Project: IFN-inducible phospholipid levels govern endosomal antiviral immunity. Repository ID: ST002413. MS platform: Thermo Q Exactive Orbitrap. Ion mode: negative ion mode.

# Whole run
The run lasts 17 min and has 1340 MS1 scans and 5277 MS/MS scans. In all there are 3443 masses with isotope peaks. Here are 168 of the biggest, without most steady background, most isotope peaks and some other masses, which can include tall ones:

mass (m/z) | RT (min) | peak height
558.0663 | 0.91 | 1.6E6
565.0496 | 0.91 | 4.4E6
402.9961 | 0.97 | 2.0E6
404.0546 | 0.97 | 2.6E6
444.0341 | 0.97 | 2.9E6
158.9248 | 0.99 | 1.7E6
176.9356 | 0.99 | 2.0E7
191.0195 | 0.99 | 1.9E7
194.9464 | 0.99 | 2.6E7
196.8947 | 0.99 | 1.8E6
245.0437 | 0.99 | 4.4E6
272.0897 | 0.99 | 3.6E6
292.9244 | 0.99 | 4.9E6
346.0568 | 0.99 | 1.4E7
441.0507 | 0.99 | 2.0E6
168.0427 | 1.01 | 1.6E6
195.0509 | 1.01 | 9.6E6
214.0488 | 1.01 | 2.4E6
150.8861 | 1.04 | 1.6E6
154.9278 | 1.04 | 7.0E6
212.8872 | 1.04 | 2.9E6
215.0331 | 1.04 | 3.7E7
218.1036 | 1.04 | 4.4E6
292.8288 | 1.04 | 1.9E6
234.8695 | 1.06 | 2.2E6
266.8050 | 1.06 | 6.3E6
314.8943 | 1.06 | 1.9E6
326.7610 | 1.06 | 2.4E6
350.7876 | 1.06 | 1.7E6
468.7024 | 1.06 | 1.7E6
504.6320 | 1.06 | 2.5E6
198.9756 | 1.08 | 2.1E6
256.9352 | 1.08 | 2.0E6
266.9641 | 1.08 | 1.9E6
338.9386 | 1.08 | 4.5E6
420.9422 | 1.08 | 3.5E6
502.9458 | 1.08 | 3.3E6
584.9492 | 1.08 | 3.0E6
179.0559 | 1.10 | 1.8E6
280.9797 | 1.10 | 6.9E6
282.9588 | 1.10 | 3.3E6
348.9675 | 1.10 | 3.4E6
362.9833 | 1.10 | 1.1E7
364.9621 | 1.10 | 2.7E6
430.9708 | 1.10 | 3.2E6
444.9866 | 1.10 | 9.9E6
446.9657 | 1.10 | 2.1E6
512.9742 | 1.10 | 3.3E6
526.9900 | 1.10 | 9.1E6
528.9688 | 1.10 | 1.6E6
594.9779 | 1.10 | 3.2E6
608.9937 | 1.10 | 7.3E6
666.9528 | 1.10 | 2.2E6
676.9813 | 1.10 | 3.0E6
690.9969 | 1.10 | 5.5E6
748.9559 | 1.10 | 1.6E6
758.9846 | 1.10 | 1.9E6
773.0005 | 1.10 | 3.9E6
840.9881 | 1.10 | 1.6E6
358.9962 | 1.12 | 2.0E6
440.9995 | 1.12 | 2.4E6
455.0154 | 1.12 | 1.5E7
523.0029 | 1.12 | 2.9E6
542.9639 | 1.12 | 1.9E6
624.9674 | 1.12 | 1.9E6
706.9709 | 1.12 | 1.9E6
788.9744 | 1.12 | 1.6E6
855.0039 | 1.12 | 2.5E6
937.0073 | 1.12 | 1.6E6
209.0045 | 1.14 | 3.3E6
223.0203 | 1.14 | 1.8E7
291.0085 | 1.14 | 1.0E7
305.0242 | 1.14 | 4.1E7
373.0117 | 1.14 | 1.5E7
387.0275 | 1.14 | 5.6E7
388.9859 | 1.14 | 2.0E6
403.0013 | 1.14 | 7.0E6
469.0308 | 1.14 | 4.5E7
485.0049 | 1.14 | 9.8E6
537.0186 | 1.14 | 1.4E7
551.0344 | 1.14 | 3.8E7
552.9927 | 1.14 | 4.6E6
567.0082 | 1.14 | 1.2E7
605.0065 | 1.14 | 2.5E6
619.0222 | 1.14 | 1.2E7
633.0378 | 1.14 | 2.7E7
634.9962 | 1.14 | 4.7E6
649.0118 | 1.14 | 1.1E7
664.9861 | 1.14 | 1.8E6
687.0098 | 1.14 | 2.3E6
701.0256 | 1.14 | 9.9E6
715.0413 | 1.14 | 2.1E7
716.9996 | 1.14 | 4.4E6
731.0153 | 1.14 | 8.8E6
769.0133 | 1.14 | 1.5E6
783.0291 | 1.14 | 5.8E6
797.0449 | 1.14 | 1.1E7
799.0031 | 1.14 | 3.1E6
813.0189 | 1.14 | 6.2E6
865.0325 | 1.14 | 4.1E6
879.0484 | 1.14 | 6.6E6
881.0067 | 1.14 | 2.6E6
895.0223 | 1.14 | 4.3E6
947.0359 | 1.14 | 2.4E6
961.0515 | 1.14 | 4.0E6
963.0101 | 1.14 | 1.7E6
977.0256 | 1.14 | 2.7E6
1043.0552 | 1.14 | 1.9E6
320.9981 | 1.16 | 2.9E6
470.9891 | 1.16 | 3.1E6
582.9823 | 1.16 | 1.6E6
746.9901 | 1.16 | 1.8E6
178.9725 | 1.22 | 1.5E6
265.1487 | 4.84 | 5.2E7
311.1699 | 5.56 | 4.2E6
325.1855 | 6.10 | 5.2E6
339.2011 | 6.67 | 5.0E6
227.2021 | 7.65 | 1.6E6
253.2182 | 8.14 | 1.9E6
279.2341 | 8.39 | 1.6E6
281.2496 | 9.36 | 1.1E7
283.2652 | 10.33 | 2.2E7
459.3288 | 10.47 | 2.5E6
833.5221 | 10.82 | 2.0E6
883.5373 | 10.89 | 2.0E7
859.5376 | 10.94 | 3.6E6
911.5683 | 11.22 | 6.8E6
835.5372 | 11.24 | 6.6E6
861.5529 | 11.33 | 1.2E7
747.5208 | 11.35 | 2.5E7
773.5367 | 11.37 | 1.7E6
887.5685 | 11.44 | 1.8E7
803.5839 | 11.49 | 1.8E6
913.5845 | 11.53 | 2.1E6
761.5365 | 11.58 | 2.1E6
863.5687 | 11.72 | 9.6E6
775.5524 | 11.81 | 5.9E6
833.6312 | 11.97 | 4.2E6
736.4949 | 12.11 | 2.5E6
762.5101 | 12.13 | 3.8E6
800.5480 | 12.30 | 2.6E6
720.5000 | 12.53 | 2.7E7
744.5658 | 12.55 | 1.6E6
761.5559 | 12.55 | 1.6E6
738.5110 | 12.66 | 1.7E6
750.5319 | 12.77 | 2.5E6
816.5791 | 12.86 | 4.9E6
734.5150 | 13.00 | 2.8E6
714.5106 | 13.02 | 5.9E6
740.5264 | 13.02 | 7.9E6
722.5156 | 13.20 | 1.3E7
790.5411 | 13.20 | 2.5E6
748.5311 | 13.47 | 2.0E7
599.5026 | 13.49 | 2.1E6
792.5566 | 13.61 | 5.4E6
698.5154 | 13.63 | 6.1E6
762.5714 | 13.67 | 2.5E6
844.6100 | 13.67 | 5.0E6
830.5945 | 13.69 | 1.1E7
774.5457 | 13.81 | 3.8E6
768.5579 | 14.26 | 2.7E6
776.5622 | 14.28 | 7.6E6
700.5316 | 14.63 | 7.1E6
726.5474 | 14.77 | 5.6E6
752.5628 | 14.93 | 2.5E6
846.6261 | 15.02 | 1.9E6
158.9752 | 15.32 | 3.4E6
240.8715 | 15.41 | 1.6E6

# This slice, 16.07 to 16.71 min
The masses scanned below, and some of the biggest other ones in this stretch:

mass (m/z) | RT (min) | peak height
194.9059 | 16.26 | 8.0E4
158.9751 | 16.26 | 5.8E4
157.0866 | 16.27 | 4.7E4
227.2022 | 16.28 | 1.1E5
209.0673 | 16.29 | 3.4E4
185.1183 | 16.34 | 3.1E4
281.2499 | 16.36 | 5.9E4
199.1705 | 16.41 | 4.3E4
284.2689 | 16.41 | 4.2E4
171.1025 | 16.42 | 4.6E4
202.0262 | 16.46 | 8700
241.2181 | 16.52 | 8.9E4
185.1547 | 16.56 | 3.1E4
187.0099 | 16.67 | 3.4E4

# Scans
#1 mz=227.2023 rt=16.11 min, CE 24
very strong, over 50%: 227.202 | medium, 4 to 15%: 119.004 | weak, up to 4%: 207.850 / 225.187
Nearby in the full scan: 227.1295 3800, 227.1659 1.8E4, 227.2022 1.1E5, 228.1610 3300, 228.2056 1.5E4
Tentative composition C14H27O2-.

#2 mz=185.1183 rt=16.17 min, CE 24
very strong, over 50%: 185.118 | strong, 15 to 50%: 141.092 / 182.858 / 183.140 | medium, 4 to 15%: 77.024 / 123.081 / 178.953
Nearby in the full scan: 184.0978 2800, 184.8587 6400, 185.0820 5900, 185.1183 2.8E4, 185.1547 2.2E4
Tentative composition C10H17O3-. A better scan would help confirm this. The spectrum may be mixed.

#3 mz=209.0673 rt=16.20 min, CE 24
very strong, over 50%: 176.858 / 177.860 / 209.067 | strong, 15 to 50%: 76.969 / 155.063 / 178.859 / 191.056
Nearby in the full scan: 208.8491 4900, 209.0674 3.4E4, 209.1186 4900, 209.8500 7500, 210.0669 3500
Reads as inorganic or metal-containing ion. Confidence 0.80.

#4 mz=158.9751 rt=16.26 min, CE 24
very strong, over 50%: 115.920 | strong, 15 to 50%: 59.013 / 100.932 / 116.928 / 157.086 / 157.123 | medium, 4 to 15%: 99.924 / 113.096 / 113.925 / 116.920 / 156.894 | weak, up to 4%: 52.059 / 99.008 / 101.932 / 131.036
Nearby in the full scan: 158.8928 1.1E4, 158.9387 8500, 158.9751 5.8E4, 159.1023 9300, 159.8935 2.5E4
Reads as inorganic or metal-containing ion. Confidence 0.80.

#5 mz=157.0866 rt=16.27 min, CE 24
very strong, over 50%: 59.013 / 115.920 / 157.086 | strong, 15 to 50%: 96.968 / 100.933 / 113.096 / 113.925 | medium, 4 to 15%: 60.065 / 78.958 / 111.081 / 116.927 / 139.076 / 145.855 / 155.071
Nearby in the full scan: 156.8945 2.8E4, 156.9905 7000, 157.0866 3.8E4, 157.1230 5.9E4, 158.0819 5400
Mass differences fit CO2 to 113.096. No formula scored well. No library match. The spectrum may be mixed.

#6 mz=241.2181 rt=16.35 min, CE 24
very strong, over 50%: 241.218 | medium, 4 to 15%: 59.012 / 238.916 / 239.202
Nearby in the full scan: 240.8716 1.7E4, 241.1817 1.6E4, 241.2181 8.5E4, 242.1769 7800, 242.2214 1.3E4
Composition C15H29O2-; not identified further.

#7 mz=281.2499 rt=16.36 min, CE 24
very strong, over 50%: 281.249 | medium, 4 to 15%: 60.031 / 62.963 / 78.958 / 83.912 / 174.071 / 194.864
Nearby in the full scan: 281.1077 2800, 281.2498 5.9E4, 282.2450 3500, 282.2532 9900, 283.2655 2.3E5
Tentative composition C18H33O2-.

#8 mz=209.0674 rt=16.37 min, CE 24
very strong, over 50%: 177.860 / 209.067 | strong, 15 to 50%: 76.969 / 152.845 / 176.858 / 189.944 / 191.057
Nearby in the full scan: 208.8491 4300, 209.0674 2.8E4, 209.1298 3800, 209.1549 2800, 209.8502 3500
Reads as inorganic or metal-containing ion. Confidence 0.80.

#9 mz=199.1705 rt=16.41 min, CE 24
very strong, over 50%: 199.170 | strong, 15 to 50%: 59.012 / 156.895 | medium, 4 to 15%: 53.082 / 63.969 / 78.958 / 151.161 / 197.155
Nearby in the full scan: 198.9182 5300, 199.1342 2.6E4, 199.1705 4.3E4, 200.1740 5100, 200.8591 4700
Tentative composition C12H23O2-.

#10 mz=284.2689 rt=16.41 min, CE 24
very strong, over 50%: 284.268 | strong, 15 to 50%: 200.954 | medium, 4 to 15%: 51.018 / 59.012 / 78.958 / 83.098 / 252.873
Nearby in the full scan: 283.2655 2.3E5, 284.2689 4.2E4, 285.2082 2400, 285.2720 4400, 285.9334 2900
Tentative composition C18H35O2-. The selected precursor is its M+1 isotope peak.

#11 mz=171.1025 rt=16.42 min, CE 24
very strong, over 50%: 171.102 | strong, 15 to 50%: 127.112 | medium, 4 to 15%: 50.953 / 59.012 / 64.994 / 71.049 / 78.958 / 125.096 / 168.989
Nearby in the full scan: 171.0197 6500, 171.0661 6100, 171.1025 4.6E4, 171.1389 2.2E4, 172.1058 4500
Mass differences fit CO2 to 127.112, CH2O2 to 125.096. No formula scored well. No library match.

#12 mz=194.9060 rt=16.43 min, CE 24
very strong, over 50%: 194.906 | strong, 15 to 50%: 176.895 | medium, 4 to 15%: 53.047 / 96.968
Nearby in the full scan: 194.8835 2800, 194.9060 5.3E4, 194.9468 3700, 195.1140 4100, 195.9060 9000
Reads as inorganic or metal-containing ion. A better scan would help confirm this. Confidence 0.78.

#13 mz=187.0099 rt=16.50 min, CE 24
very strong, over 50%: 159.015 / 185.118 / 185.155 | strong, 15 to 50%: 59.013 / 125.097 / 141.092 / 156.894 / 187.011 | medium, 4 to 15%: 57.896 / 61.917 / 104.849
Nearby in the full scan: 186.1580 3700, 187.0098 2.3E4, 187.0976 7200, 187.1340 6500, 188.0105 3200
Mass differences fit CO to 159.015. No formula scored well. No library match.

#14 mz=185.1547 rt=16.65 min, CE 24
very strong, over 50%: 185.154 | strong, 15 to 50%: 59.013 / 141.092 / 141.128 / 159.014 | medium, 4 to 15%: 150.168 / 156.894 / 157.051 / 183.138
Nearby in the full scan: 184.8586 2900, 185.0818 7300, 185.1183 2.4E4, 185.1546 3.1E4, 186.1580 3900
Tentative composition C11H21O2-. A better scan would help confirm this. The spectrum may be mixed.

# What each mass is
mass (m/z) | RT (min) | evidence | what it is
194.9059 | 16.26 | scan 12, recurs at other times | probably an inorganic or metal-containing ion (perhaps background, or a peak's tail)
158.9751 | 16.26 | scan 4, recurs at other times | probably an inorganic or metal-containing ion (perhaps background, or a peak's tail)
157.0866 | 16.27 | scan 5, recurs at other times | unlabelled (perhaps background, or a peak's tail)
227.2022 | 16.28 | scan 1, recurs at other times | tentatively C14H27O2- (perhaps background, or a peak's tail)
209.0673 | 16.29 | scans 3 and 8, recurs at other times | probably an inorganic or metal-containing ion (perhaps background, or a peak's tail)
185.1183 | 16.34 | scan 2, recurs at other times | tentatively C10H17O3- (the spectrum may be mixed) (perhaps background, or a peak's tail)
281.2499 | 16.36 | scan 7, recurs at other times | tentatively C18H33O2- (perhaps background, or a peak's tail)
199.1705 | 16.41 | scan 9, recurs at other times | tentatively C12H23O2- (perhaps background, or a peak's tail)
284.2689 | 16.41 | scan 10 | perhaps an isotope peak of C18H35O2-
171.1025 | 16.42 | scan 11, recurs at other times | unlabelled (perhaps background, or a peak's tail)
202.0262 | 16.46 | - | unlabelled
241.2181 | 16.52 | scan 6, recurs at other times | probably C15H29O2- (perhaps background, or a peak's tail)
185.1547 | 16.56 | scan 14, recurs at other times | tentatively C11H21O2- (the spectrum may be mixed) (perhaps background, or a peak's tail)
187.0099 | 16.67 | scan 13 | unlabelled